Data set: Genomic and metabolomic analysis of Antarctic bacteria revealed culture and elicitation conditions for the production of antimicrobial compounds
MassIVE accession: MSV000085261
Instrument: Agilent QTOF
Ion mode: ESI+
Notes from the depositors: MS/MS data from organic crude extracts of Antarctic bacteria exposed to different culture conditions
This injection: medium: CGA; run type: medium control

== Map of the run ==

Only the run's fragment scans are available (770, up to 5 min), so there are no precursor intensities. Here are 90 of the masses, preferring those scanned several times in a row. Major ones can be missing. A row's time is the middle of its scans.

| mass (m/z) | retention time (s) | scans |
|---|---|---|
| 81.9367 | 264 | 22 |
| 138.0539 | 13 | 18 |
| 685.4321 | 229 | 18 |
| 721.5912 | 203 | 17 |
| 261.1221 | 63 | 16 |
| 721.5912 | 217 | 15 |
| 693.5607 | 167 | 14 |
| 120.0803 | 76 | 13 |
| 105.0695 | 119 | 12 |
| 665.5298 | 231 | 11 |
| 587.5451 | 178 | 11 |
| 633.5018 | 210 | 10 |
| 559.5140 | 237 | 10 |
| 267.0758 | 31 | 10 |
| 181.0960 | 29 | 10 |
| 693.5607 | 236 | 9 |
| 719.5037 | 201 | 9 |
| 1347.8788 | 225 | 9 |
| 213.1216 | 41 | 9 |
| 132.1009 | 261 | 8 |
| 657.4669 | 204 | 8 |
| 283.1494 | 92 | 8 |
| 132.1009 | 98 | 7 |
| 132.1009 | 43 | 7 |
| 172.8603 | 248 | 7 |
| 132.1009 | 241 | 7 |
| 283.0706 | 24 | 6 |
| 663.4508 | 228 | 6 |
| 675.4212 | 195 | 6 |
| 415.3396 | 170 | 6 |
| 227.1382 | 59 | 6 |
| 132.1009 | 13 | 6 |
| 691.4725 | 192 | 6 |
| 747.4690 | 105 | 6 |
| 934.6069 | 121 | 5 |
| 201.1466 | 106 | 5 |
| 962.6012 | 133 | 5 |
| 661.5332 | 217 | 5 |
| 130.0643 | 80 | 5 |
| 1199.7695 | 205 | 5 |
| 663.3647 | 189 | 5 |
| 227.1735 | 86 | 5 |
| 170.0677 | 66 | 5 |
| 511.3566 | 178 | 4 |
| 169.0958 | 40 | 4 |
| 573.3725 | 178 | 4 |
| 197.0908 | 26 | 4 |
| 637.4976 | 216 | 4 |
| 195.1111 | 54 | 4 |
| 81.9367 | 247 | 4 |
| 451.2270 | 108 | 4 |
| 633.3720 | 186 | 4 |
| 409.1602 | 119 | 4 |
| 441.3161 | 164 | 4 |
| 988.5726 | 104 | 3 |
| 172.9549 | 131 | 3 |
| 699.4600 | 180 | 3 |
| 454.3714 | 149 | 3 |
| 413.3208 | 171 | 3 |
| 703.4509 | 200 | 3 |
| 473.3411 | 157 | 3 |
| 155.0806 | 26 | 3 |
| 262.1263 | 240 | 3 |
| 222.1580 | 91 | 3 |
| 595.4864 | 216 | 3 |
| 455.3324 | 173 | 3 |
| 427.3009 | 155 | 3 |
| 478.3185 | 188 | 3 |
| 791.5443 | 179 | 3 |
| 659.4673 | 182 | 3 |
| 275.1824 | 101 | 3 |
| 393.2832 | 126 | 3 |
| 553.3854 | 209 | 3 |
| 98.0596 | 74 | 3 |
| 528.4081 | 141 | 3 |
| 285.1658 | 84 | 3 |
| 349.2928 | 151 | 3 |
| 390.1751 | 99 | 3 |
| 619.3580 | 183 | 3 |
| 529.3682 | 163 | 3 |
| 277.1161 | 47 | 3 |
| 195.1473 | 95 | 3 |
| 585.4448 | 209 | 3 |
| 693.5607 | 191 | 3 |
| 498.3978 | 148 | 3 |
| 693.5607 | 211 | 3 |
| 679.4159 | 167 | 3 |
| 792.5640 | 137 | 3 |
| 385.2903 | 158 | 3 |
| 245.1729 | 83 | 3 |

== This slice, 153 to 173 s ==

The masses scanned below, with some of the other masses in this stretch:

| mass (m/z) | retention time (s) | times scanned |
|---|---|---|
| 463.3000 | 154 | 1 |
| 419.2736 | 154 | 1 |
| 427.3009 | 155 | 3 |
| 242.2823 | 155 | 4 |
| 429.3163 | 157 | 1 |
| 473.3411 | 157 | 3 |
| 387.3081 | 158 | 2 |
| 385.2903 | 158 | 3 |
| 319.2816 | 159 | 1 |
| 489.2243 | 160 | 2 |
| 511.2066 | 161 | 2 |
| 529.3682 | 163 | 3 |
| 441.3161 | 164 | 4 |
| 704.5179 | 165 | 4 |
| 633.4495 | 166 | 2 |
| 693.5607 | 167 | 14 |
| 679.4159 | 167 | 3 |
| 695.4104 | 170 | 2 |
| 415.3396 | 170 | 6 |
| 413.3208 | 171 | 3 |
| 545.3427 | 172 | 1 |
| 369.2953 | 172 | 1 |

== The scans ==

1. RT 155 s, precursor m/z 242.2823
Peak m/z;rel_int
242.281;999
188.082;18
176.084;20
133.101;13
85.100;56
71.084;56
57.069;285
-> The ion is C16H36N+. Class: Organonitrogen compounds.
Annotated peaks:
  242.281 C16H36N+ (precursor)
  85.100 C6H13+
  71.084 C5H11+
  57.069 C4H9+

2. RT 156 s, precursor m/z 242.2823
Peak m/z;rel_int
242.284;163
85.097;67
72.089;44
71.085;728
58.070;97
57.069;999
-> The ion is C16H36N+. Class: Organonitrogen compounds.
Annotated peaks:
  242.284 C16H36N+ (precursor)
  71.085 C5H11+
  57.069 C4H9+

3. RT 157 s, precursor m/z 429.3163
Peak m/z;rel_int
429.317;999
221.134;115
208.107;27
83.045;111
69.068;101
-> The ion is C22H46NaO6+. Class: Organooxygen compounds. This ion alone may not settle the call.
Annotated peaks:
  429.317 C22H46NaO6+ (precursor)
  83.045 C3H8NaO+
  69.068 C5H9+

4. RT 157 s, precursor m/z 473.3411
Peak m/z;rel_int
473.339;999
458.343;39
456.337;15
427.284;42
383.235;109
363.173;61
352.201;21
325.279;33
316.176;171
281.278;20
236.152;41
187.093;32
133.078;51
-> The ion is C24H50NaO7+. This ion alone may not settle the call.

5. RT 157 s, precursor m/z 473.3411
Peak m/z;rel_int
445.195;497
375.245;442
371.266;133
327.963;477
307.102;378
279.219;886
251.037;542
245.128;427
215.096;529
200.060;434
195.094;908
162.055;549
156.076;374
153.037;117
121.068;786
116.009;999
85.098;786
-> Best ion formula, uncertain: C24H50NaO7+. This ion alone may not settle the call. Some main peaks are unassigned, so the spectrum may be mixed.

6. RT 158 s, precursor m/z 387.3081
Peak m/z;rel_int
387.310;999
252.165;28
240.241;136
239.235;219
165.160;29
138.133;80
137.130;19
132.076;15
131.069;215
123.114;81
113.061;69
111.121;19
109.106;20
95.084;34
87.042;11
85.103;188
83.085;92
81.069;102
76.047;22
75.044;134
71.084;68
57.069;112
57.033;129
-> C22H43O5+; most likely C22H42O5 as [M+H]+. No structure assigned. This scan alone may not settle the call.
Annotated peaks:
  387.310 C22H43O5+ (precursor)
  239.235 C16H31O+
  131.069 C6H11O3+
  113.061 C6H9O2+
  95.084 C7H11+
  83.085 C6H11+
  81.069 C6H9+
  75.044 C3H7O2+
  71.084 C5H11+
  57.069 C4H9+
  57.033 C3H5O+

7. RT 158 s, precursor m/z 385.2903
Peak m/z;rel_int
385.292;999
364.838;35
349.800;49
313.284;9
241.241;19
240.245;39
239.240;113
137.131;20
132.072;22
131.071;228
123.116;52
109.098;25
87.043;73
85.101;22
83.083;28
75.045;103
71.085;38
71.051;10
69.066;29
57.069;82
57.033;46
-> Tentatively 3,6,9,12-Tetraoxatetracosan-1-ol, CCCCCCCCCCCCOCCOCCOCCOCCO or a related isomer (C20H42O5, [M+Na]+). This ion alone may not settle the call.
Annotated peaks:
  385.292 C20H42NaO5+ (precursor)
  137.131 C10H17+
  131.071 C6H11O3+
  123.116 C9H15+
  87.043 C4H7O2+
  85.101 C6H13+
  75.045 C3H7O2+
  71.085 C5H11+
  57.069 C4H9+
  57.033 C3H5O+

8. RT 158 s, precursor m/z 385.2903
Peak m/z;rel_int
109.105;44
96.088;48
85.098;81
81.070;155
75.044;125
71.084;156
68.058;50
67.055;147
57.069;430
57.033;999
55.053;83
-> Tentatively 3,6,9,12-Tetraoxatetracosan-1-ol, CCCCCCCCCCCCOCCOCCOCCOCCO or a related isomer (C20H42O5, [M+Na]+). This ion alone may not settle the call.
Annotated peaks:
  81.070 C6H9+
  75.044 C3H7O2+
  71.084 C5H11+
  67.055 C5H7+
  57.069 C4H9+
  57.033 C3H5O+
  55.053 C4H7+

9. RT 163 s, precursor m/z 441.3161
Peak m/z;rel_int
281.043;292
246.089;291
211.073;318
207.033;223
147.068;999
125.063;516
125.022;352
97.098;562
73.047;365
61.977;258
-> Likely siloxane background ion. This scan alone may not settle the call.

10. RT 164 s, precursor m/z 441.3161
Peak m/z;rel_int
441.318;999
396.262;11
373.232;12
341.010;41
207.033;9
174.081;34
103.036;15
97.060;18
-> Likely siloxane background ion. This scan alone may not settle the call.

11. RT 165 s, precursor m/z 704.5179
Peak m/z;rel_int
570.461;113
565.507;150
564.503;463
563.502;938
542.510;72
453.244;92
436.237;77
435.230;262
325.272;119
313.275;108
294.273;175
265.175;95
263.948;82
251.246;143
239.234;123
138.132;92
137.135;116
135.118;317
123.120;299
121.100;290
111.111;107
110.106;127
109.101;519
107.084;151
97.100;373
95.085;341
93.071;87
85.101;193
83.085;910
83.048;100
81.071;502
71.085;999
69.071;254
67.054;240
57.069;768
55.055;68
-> [M+H]+ of PE 33:1, C38H74NO8P (rule-based lipid annotation).
Annotated peaks:
  570.461 C33H65NO4P+
  563.502 C36H67O4+
  542.510 C33H68NO4+
  325.272 C20H37O3+
  239.234 C16H31O+
  135.118 C10H15+
  121.100 C9H13+
  109.101 C8H13+
  107.084 C8H11+
  97.100 C7H13+
  95.085 C7H11+
  93.071 C7H9+
  85.101 C6H13+
  83.085 C6H11+
  83.048 C5H7O+
  81.071 C6H9+
  71.085 C5H11+
  67.054 C5H7+
  57.069 C4H9+
  55.055 C4H7+

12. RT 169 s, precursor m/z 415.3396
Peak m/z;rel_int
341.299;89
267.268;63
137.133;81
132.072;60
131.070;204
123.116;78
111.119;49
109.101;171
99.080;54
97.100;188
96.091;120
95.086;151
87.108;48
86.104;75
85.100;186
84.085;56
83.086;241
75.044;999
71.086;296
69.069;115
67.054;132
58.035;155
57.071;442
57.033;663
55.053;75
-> C24H47O5+; most likely C24H46O5 as [M+H]+. No structure assigned. Class: Glycerolipids.
Annotated peaks:
  267.268 C18H35O+
  137.133 C10H17+
  131.070 C6H11O3+
  123.116 C9H15+
  109.101 C8H13+
  99.080 C6H11O+
  97.100 C7H13+
  95.086 C7H11+
  85.100 C6H13+
  83.086 C6H11+
  75.044 C3H7O2+
  71.086 C5H11+
  69.069 C5H9+
  67.054 C5H7+
  57.071 C4H9+
  57.033 C3H5O+
  55.053 C4H7+
Candidates for C24H48O6 [M+H-H2O]+, with the chance of each:
  3-(2,3-Dihydroxypropoxy)-2-hydroxypropyl stearate, CCCCCCCCCCCCCCCCCC(=O)OCC(O)COCC(O)CO (0.11)
  [2-(2,3-dihydroxypropoxy)-3-hydroxypropyl] octadecanoate, CCCCCCCCCCCCCCCCCC(=O)OCC(CO)OCC(O)CO (0.03)
  not listed (0.86)

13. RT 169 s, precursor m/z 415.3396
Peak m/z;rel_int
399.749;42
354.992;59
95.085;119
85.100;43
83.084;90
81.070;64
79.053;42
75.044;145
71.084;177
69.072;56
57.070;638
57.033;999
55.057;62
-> C24H47O5+; most likely C24H46O5 as [M+H]+. No structure assigned. Class: Glycerolipids.
Annotated peaks:
  95.085 C7H11+
  85.100 C6H13+
  83.084 C6H11+
  81.070 C6H9+
  79.053 C6H7+
  75.044 C3H7O2+
  71.084 C5H11+
  57.070 C4H9+
  57.033 C3H5O+
Candidates for C24H48O6 [M+H-H2O]+, with the chance of each:
  3-(2,3-Dihydroxypropoxy)-2-hydroxypropyl stearate, CCCCCCCCCCCCCCCCCC(=O)OCC(O)COCC(O)CO (0.11)
  [2-(2,3-dihydroxypropoxy)-3-hydroxypropyl] octadecanoate, CCCCCCCCCCCCCCCCCC(=O)OCC(CO)OCC(O)CO (0.03)
  not listed (0.86)

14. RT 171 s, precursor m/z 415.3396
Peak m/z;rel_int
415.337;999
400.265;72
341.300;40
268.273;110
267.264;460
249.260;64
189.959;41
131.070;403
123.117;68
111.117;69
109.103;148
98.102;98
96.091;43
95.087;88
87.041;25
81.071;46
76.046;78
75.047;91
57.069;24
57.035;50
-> The ion is C24H47O5+. This scan alone may not settle the call.

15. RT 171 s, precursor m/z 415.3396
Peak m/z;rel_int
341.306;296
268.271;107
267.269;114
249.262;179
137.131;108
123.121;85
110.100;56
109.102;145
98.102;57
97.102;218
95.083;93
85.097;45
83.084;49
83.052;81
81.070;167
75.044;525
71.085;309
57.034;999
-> C24H47O5+; most likely C24H46O5 as [M+H]+. No structure assigned. Class: Glycerolipids.
Annotated peaks:
  341.306 C21H41O3+ (loss of C3H6O2)
  267.269 C18H35O+
  137.131 C10H17+
  109.102 C8H13+
  97.102 C7H13+
  83.084 C6H11+
  81.070 C6H9+
  75.044 C3H7O2+
  71.085 C5H11+
  57.034 C3H5O+
Candidates for C24H48O6 [M+H-H2O]+, with the chance of each:
  3-(2,3-Dihydroxypropoxy)-2-hydroxypropyl stearate, CCCCCCCCCCCCCCCCCC(=O)OCC(O)COCC(O)CO (0.11)
  [2-(2,3-dihydroxypropoxy)-3-hydroxypropyl] octadecanoate, CCCCCCCCCCCCCCCCCC(=O)OCC(CO)OCC(O)CO (0.03)
  not listed (0.86)

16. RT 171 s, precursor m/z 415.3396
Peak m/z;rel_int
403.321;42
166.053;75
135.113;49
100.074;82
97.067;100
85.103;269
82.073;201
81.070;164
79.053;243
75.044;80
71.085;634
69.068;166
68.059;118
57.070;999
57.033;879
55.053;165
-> C24H47O5+; most likely C24H46O5 as [M+H]+. No structure assigned. Class: Glycerolipids.
Annotated peaks:
  81.070 C6H9+
  79.053 C6H7+
  75.044 C3H7O2+
  71.085 C5H11+
  57.070 C4H9+
  57.033 C3H5O+
  55.053 C4H7+

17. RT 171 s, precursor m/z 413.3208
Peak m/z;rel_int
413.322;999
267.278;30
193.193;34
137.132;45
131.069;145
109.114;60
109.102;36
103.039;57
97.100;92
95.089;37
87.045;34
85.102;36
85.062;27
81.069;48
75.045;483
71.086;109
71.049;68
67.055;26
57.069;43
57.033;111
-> The ion is C24H45O5+. This scan alone may not settle the call.
Annotated peaks:
  413.322 C24H45O5+ (precursor)
  193.193 C14H25+
  137.132 C10H17+
  131.069 C6H11O3+
  109.102 C8H13+
  103.039 C4H7O3+
  97.100 C7H13+
  87.045 C4H7O2+
  85.102 C6H13+
  81.069 C6H9+
  75.045 C3H7O2+
  71.086 C5H11+
  71.049 C4H7O+
  67.055 C5H7+
  57.069 C4H9+
  57.033 C3H5O+

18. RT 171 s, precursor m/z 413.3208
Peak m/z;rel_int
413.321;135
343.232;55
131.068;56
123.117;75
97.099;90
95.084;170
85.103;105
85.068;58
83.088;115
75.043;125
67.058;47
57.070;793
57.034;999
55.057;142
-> The ion is C24H45O5+.
Annotated peaks:
  413.321 C24H45O5+ (precursor)
  131.068 C6H11O3+
  123.117 C9H15+
  95.084 C7H11+
  75.043 C3H7O2+
  57.070 C4H9+
  57.034 C3H5O+

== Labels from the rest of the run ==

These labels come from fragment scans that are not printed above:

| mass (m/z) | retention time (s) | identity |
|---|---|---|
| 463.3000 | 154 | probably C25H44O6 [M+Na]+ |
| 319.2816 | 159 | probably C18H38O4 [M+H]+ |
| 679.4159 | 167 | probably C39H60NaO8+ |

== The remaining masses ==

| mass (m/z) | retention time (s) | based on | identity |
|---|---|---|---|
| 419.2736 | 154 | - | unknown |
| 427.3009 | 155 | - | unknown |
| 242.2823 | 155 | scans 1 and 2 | C16H36N+ |
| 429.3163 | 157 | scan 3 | probably C22H46NaO6+ |
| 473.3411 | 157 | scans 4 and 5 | probably C24H50NaO7+ |
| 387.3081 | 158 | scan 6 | probably C22H42O5 [M+H]+ |
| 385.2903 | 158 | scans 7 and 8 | tentatively 3,6,9,12-Tetraoxatetracosan-1-ol or an isomer, C20H42O5 [M+Na]+, usually a lab contaminant |
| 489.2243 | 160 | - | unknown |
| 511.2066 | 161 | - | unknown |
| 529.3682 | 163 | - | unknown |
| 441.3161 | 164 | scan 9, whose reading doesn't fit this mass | unknown |
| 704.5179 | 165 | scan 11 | PE 33:1, C38H74NO8P [M+H]+ |
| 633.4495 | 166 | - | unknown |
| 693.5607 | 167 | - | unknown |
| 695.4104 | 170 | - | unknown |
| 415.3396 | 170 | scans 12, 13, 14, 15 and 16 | probably C24H46O5 [M+H]+ |
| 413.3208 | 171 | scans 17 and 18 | probably C24H45O5+ |
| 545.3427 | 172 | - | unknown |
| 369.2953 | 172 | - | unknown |